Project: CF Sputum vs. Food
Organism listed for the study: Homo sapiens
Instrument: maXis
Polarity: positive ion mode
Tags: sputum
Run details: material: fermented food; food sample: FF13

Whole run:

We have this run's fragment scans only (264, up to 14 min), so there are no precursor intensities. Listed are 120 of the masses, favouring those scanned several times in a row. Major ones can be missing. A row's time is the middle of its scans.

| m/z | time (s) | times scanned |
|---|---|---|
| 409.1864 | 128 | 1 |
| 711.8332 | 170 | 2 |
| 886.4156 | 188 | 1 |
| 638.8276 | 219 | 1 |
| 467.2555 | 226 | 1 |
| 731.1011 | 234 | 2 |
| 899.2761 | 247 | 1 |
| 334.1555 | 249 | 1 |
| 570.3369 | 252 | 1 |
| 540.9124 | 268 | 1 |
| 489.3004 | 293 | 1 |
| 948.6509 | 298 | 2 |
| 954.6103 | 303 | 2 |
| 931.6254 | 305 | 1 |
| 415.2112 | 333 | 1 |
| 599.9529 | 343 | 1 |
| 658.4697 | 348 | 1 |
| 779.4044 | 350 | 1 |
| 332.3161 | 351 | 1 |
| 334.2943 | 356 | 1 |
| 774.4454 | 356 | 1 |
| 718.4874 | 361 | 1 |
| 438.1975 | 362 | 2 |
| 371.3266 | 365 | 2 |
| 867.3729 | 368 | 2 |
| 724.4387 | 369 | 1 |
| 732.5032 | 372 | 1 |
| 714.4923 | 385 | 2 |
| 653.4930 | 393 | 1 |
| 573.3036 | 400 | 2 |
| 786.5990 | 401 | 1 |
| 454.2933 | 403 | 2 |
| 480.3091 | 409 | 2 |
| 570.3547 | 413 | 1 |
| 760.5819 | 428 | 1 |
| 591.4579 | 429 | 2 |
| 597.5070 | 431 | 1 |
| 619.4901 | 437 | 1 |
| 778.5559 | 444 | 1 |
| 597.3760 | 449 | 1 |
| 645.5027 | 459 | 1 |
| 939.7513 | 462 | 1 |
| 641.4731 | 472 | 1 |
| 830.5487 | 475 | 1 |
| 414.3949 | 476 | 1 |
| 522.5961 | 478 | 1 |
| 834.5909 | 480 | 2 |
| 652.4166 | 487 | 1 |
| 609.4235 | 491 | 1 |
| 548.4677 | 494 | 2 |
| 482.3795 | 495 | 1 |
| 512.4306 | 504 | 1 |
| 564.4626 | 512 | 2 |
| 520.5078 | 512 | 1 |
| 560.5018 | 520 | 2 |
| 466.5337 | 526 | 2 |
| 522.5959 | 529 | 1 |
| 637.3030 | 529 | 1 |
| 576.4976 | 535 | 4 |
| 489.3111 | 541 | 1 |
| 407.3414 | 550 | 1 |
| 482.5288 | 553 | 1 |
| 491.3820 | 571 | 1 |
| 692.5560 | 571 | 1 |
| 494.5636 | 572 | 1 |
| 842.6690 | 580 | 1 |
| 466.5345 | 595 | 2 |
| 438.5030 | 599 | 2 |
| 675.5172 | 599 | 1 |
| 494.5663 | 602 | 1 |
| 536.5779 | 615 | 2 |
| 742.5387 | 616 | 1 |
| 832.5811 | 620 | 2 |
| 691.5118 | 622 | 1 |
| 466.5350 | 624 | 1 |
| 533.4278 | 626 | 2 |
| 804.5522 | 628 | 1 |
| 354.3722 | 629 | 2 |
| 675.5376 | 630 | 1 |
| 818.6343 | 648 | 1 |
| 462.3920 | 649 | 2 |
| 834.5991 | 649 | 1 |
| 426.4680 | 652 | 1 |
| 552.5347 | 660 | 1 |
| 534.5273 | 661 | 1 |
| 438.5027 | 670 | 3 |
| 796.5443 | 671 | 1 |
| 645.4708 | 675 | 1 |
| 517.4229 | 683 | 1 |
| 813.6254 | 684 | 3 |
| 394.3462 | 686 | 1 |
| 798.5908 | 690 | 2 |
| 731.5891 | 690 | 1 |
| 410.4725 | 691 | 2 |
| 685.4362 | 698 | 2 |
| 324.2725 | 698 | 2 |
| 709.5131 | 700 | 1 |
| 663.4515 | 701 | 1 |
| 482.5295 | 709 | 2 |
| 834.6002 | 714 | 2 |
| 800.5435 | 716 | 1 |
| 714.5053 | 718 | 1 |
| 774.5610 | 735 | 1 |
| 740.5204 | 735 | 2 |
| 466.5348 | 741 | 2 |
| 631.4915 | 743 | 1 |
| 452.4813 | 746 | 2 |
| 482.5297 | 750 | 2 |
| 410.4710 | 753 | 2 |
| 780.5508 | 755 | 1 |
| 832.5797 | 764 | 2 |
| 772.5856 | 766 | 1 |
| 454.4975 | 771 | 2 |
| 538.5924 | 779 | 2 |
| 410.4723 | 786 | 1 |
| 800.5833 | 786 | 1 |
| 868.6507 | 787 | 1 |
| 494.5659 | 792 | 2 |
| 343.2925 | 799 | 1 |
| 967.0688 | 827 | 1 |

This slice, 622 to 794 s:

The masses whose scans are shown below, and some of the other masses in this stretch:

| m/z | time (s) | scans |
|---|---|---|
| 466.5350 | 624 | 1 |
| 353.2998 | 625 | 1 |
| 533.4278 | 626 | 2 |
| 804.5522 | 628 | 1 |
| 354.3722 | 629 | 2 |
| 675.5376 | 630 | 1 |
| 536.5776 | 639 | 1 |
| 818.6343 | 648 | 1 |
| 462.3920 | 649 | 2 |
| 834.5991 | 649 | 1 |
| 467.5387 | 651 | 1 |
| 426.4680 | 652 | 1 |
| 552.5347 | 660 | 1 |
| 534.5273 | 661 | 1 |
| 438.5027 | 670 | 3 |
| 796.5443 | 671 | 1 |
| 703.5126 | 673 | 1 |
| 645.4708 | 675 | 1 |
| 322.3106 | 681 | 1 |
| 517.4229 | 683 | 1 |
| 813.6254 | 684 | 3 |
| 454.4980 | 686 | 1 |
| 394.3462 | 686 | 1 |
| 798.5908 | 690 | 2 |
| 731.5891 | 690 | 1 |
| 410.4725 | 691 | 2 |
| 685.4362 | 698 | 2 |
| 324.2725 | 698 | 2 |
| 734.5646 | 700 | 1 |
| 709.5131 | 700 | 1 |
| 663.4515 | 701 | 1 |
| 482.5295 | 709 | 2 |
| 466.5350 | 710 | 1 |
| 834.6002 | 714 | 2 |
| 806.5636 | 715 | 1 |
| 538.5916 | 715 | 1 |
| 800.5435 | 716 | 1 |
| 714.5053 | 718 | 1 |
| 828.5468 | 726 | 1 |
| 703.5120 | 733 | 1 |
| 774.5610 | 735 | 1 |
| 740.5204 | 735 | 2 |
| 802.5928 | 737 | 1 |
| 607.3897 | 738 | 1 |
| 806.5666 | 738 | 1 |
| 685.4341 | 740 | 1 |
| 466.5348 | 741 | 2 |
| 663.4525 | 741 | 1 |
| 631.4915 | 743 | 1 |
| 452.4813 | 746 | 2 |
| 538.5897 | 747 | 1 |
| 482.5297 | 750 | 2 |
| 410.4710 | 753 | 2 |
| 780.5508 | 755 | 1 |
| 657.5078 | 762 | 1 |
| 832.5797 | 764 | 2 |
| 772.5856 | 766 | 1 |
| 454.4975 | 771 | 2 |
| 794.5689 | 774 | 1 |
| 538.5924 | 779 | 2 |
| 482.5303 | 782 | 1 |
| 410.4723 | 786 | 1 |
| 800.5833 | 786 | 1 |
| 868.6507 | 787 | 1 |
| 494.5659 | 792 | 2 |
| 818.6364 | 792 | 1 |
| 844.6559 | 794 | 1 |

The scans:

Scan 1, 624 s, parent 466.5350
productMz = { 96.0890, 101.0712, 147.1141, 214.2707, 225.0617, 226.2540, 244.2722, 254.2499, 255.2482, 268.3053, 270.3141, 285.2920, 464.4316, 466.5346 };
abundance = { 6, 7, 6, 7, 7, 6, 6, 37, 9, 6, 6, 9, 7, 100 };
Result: Ion formula probably C32H68N+.

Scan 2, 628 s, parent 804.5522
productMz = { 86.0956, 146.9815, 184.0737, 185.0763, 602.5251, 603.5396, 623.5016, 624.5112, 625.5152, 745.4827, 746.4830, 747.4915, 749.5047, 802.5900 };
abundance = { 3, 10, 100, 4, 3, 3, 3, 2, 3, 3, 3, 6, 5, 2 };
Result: Likely formula C46H78NO8P ([M+H]+, ion C46H79NO8P+).

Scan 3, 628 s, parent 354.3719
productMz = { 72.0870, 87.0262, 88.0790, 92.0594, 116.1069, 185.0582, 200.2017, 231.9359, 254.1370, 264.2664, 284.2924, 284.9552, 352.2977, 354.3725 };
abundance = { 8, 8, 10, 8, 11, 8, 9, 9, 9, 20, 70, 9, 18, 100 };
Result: The ion is C23H48NO+. A better scan would help confirm this.

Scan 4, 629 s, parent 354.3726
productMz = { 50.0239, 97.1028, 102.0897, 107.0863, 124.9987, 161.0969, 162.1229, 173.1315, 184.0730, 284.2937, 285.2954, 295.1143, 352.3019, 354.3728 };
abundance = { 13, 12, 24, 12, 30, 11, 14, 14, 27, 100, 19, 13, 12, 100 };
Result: Ion formula probably C23H48NO+. A better scan would help confirm this. Some main peaks are unassigned, so the spectrum may be mixed.

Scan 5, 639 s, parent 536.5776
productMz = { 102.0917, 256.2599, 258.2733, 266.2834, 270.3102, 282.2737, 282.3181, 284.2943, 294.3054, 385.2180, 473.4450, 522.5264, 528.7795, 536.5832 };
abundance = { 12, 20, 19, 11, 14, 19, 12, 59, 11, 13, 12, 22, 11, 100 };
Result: Fragments with one fitting formula: 102.0917 C5H12NO+. Formula: undetermined. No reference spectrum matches.

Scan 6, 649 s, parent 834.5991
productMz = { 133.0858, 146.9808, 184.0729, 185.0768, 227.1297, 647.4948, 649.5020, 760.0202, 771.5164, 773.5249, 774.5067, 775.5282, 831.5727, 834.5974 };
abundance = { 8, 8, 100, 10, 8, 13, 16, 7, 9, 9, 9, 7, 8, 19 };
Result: Probably PC 40:6, C48H84NO8P, as [M+H]+.
Annotated peaks: 775.5282 C45H76O8P+ loss of C3H9N; 834.5974 C48H85NO8P+ (precursor)

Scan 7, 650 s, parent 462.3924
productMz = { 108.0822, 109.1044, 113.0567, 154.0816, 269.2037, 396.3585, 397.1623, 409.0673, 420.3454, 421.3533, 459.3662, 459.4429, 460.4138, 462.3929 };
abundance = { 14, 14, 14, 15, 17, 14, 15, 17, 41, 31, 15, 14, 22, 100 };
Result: Neutral losses: C3H6 to 420.3454. Formula: undetermined. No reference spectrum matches.

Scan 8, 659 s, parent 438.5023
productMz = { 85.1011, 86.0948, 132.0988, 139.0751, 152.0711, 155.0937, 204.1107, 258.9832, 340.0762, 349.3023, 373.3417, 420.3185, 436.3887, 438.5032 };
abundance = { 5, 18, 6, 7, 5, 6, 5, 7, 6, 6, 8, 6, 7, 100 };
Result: Ion formula probably C30H64N+. A better scan would help confirm this.

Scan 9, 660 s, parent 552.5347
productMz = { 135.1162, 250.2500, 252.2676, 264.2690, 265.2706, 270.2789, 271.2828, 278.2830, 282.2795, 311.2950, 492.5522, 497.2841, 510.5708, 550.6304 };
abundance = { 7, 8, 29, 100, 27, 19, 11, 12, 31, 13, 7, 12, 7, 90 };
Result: Lipid: Cer 18:1;O2/17:0 (C35H69NO3, [M+H]+). Double-bond positions are not determined.
Annotated peaks: 135.1162 C10H15+; 264.2690 C18H34N+; 270.2789 C17H36NO+; 282.2795 C18H36NO+; 311.2950 C20H39O2+

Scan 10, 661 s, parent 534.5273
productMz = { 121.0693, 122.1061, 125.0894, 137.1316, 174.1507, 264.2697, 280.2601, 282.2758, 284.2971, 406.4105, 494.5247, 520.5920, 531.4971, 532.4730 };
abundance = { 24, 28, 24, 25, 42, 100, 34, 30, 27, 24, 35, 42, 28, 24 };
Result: ceramide; Cer 18:1;O2/17:0; C35H69NO3; [M+H-H2O]+. Double-bond positions are not determined.
Annotated peaks: 264.2697 C18H34N+

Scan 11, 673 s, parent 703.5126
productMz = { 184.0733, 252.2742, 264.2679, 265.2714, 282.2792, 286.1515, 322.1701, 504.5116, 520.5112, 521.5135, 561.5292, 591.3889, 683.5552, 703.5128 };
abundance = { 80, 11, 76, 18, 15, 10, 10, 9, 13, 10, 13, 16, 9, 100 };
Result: Formula: undetermined. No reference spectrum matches.

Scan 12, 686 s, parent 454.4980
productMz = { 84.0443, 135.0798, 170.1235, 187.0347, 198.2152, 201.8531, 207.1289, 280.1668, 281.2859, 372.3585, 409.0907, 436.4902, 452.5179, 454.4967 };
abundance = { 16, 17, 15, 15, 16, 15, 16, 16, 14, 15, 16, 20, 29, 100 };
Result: The ion is C30H64NO+. A better scan would help confirm this. Some main peaks are unassigned, so the spectrum may be mixed.

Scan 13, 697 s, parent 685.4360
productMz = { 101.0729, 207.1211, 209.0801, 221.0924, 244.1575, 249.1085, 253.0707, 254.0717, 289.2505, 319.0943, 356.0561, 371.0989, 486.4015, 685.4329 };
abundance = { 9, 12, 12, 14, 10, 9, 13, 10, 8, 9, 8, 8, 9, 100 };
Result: The ion is C42H63NaO4P+. This ion alone may not settle the call.

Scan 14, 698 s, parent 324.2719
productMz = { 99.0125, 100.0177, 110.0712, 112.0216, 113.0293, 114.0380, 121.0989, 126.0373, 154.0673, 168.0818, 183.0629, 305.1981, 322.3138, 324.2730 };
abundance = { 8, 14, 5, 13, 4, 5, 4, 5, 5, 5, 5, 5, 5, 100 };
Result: Fragments with one fitting formula: 110.0712 C5H8N3+. Formula: undetermined. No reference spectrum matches.

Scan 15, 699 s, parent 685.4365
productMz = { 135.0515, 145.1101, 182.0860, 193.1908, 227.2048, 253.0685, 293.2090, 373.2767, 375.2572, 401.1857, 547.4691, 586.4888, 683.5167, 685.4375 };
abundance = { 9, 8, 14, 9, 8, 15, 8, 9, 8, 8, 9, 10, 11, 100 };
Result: Ion formula probably C42H63NaO4P+. This ion alone may not settle the call.

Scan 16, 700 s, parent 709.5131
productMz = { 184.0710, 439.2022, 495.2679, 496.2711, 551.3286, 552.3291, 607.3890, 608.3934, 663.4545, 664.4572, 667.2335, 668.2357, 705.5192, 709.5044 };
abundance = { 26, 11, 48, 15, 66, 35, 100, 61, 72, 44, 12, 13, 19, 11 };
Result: Neutral losses: C2H7N to 664.4572. Formula: undetermined. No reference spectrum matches.

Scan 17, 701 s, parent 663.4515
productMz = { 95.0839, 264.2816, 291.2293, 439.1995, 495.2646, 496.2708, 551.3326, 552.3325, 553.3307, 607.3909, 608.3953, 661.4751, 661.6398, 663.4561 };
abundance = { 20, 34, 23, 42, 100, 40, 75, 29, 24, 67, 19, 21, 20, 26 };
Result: [M+H]+ of C42H63O4P; a weak lead is Tris(2,4-di-tert-butylphenyl)phosphate, CC(C)(C)c1ccc(OP(=O)(Oc2ccc(C(C)(C)C)cc2C(C)(C)C)Oc2ccc(C(C)(C)C)cc2C(C)(C)C)c(C(C)(C)C)c1 or something close to it.

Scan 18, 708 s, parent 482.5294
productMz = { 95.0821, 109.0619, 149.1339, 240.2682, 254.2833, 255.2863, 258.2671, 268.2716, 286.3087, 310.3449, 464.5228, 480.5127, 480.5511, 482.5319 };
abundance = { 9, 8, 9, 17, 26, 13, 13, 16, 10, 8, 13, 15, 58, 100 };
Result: Ion formula probably C32H68NO+. A better scan would help confirm this.

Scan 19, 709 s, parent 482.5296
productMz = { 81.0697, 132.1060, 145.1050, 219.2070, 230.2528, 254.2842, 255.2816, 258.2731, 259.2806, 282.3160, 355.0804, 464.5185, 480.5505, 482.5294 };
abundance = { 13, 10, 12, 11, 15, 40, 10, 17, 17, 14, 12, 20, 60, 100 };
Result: The ion is C32H68NO+. A better scan would help confirm this.

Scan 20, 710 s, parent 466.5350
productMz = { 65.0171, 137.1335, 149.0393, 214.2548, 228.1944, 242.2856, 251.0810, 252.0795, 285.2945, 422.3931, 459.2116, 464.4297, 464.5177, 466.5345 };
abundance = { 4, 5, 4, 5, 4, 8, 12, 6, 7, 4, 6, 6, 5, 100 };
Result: Ion formula probably C32H68N+.

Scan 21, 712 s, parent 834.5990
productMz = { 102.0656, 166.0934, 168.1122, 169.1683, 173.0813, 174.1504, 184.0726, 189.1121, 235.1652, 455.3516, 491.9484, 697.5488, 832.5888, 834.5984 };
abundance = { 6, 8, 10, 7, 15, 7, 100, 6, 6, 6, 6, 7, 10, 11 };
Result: Ion formula probably C48H85NO8P+. Class: Glycerophospholipids.
Annotated peaks: 173.0813 C8H13O4+; 189.1121 C9H17O4+; 834.5984 C48H85NO8P+ (precursor)

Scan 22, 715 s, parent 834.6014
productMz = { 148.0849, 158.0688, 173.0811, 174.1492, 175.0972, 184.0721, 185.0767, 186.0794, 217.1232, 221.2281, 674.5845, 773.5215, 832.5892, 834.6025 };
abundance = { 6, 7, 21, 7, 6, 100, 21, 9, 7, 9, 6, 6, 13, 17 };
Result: The ion is C48H85NO8P+.

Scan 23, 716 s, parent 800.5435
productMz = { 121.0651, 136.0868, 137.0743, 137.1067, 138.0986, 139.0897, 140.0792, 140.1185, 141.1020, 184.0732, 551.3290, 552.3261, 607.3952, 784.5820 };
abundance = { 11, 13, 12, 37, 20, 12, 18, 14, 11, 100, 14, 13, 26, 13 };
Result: Fragments with one fitting formula: 140.1185 C7H14N3+, 136.0868 C7H10N3+, 121.0651 C8H9O+. Formula: undetermined. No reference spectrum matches.

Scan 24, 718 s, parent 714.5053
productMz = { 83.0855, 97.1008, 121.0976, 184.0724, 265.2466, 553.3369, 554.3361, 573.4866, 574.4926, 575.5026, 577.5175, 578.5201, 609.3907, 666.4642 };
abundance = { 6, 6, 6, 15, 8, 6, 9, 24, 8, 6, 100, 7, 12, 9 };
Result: Ion formula probably C39H73NO8P+.
Annotated peaks: 83.0855 C6H11+; 97.1008 C7H13+; 573.4866 C37H65O4+; 575.5026 C37H67O4+; 577.5175 C37H69O4+

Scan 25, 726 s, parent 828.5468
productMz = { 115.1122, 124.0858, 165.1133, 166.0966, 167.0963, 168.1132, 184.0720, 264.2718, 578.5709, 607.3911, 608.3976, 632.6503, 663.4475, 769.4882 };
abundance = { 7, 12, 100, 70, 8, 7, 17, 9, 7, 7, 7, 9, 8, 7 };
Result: Fragments with one fitting formula: 168.1132 C8H14N3O+, 115.1122 C7H15O+. Formula: undetermined. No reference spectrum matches.

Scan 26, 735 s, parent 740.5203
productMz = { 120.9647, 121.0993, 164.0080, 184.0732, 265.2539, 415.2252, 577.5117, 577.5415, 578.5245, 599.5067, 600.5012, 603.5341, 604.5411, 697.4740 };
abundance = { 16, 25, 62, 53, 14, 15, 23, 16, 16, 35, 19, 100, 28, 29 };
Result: Ion formula probably C39H76NNaO8P+.
Annotated peaks: 164.0080 C2H8NNaO4P+; 265.2539 C18H33O+; 415.2252 C21H36O6P+; 600.5012 C38H66NO4+; 603.5341 C37H72NaO4+

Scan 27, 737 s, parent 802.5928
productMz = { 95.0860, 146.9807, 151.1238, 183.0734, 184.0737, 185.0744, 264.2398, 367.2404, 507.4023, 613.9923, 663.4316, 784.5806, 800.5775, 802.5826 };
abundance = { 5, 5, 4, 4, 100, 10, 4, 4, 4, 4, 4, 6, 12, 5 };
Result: A weak lead: PC 36:2;O, C44H84NO9P, [M+H]+. A better scan would help confirm this.
Annotated peaks: 95.0860 C7H11+

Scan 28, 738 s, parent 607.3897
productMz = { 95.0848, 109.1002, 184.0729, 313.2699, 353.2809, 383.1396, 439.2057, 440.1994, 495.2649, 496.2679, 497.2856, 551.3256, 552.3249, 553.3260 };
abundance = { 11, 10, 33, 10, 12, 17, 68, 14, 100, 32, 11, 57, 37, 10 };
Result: Formula: undetermined. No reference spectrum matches.

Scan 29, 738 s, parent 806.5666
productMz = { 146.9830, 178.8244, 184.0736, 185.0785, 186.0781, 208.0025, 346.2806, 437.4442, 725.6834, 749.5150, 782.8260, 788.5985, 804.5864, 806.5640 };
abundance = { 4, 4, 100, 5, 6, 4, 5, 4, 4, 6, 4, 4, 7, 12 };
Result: Likely formula C46H80NO8P ([M+H]+, ion C46H81NO8P+).
Annotated peaks: 749.5150 C43H74O8P+ loss of C3H7N; 806.5640 C46H81NO8P+ (precursor)

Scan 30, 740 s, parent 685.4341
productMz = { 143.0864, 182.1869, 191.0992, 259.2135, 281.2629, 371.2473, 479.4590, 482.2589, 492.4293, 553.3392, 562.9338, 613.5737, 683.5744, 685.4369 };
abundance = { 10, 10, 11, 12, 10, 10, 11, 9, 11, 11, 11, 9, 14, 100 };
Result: The ion is C42H63NaO4P+. This ion alone may not settle the call.

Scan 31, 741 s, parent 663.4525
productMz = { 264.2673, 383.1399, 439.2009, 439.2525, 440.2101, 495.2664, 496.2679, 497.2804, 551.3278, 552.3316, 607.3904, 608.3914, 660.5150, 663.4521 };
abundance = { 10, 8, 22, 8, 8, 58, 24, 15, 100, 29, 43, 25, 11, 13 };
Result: [M+H]+ of C42H63O4P, probably Tris(2,4-di-tert-butylphenyl)phosphate, CC(C)(C)c1ccc(OP(=O)(Oc2ccc(C(C)(C)C)cc2C(C)(C)C)Oc2ccc(C(C)(C)C)cc2C(C)(C)C)c(C(C)(C)C)c1.
Annotated peaks: 383.1399 C22H24O4P+; 495.2664 C30H40O4P+; 497.2804 C30H42O4P+; 551.3278 C34H48O4P+; 607.3904 C38H56O4P+ loss of C4H8; 663.4521 C42H64O4P+ (precursor)
Candidates for C42H63O4P [M+H]+, with the chance of each: Tris(2,4-di-tert-butylphenyl)phosphate, CC(C)(C)c1ccc(OP(=O)(Oc2ccc(C(C)(C)C)cc2C(C)(C)C)Oc2ccc(C(C)(C)C)cc2C(C)(C)C)c(C(C)(C)C)c1: 0.78; not listed: 0.22

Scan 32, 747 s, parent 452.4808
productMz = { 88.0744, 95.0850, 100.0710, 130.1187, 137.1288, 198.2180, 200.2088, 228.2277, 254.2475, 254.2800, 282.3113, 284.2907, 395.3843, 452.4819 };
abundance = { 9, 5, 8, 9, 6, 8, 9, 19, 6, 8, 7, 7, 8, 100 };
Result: Ion formula probably C30H62NO+. A better scan would help confirm this.

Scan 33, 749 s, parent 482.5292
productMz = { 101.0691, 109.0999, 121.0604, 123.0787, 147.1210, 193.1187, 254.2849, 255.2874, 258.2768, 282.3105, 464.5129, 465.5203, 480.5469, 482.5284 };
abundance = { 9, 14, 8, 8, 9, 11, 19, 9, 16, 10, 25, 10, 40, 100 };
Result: Ion formula probably C32H68NO+. A better scan would help confirm this.

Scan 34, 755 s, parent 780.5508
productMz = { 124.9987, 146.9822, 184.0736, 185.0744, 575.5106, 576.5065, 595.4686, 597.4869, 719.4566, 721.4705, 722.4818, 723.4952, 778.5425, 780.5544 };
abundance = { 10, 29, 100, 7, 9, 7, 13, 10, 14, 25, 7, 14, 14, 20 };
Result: Probably PC 36:5, C44H78NO8P, as [M+H]+.
Annotated peaks: 595.4686 C32H68O7P+; 723.4952 C41H72O8P+ loss of C3H7N; 780.5544 C44H79NO8P+ (precursor)

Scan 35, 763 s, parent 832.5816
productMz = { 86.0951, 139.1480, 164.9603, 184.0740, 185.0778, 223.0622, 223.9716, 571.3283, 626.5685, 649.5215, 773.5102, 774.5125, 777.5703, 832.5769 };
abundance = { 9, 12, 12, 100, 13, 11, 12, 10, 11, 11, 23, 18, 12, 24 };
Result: The ion is C46H84NNaO8P+. Class: Glycerophospholipids. This ion alone may not settle the call.
Annotated peaks: 139.1480 C10H19+; 223.0622 C14H9NO2+•; 223.9716 C6H4NNaO5P+; 626.5685 C45H72N+; 649.5215 C43H69O4+; 773.5102 C43H75NaO8P+ loss of C3H9N; 777.5703 C45H80NO7P+•; 832.5769 C46H84NNaO8P+ (precursor)

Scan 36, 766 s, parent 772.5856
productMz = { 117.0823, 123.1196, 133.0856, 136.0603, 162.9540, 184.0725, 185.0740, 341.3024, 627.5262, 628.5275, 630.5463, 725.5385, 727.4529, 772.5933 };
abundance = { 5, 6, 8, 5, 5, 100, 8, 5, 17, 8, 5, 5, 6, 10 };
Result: The ion is C43H83NO8P+. Class: Glycerophospholipids.
Annotated peaks: 136.0603 C4H10NO4+; 630.5463 C40H72NO4+; 772.5933 C43H83NO8P+ (precursor)

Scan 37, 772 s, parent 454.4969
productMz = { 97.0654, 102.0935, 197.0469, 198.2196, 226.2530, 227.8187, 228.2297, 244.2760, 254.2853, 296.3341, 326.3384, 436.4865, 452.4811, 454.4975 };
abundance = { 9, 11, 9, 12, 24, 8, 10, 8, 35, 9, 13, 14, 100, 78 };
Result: Ion formula probably C30H64NO+. A better scan would help confirm this.

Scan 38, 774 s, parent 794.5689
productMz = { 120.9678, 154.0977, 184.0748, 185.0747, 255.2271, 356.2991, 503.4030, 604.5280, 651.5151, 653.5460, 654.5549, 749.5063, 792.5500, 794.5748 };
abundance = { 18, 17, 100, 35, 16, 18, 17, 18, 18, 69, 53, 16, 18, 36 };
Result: Ion formula probably C45H81NO8P+.

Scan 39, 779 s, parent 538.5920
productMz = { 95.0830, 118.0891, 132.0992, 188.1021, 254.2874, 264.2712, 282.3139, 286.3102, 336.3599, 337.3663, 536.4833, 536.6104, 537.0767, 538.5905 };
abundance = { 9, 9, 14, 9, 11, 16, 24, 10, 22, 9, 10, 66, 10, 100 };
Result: Ion formula probably C36H76NO+.

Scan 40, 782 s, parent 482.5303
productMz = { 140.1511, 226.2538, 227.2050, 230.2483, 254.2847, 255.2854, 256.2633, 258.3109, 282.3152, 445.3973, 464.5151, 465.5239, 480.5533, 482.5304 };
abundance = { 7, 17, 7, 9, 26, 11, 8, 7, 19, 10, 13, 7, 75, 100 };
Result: Ion formula probably C32H68NO+. A better scan would help confirm this.

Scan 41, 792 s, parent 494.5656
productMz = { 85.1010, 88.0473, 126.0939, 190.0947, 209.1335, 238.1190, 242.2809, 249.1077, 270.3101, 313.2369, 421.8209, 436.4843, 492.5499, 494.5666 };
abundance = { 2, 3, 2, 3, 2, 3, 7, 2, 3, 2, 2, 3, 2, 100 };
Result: Ion formula probably C34H72N+.

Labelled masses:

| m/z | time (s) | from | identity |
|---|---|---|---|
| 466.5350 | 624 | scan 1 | tentatively C32H68N+ |
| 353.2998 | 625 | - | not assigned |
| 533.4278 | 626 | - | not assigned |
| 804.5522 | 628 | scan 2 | probably C46H78NO8P [M+H]+ |
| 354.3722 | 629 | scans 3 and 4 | probably C23H48NO+ |
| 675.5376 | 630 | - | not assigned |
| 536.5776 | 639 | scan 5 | not assigned |
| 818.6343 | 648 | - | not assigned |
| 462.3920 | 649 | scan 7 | not assigned |
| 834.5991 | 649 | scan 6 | likely PC 40:6, C48H84NO8P [M+H]+ |
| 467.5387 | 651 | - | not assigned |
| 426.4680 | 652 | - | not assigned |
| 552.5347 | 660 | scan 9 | Cer 18:1;O2/17:0, C35H69NO3 [M+H]+ |
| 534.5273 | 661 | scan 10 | Cer 18:1;O2/17:0, C35H69NO3 [M+H-H2O]+ |
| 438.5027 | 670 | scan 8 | tentatively C30H64N+ |
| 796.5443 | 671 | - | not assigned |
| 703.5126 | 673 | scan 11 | not assigned |
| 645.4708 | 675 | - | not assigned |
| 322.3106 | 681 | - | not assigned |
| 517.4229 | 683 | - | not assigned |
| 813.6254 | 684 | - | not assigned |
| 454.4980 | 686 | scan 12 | probably C30H64NO+ (the spectrum may be mixed) |
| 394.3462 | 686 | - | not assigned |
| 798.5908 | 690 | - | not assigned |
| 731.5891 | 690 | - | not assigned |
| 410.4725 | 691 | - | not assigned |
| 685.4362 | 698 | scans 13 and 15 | probably C42H63NaO4P+ |
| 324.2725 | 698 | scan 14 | not assigned |
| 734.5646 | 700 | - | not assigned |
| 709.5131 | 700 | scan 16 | not assigned |
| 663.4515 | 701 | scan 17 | tentatively Tris(2,4-di-tert-butylphenyl)phosphate or an isomer, C42H63O4P [M+H]+, usually a lab contaminant |
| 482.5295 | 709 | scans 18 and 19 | tentatively C32H68NO+ |
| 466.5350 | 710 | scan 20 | tentatively C32H68N+ |
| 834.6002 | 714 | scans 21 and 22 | tentatively C48H85NO8P+ |
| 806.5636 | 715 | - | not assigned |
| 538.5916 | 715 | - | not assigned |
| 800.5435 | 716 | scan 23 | not assigned |
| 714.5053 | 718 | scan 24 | tentatively C39H73NO8P+ |
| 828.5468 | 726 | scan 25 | not assigned |
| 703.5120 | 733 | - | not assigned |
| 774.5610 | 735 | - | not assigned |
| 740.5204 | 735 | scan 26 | tentatively C39H76NNaO8P+ |
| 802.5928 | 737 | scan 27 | tentatively PC 36:2;O, C44H84NO9P [M+H]+ |
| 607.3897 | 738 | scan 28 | not assigned |
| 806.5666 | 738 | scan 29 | probably C46H80NO8P [M+H]+ |
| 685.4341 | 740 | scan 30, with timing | probably [M+Na]+ of the molecule that gives 663.4525 (likely Tris(2,4-di-tert-butylphenyl)phosphate), usually a lab contaminant |
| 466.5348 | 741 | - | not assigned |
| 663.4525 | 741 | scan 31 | likely Tris(2,4-di-tert-butylphenyl)phosphate, C42H63O4P [M+H]+, usually a lab contaminant |
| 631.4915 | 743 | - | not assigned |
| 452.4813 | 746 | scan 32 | tentatively C30H62NO+ |
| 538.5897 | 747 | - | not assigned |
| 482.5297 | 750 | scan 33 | tentatively C32H68NO+ |
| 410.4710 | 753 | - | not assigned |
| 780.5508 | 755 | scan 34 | likely PC 36:5, C44H78NO8P [M+H]+ |
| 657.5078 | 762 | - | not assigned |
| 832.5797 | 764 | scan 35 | probably C46H84NNaO8P+ |
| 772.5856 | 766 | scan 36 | C43H83NO8P+ |
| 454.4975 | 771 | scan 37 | tentatively C30H64NO+ |
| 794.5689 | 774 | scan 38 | tentatively C45H81NO8P+ |
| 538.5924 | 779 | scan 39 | tentatively C36H76NO+ |
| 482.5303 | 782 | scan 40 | tentatively C32H68NO+ |
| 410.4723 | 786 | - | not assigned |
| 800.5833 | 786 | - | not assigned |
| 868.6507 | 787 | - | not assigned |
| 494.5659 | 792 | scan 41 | tentatively C34H72N+ |
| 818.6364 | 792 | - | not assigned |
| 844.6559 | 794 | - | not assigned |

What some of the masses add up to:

- At 741 s, 2 masses probably come from one molecule, likely Tris(2,4-di-tert-butylphenyl)phosphate (C42H63O4P), usually a lab contaminant: 663.4525 [M+H]+ and 685.4341 [M+Na]+.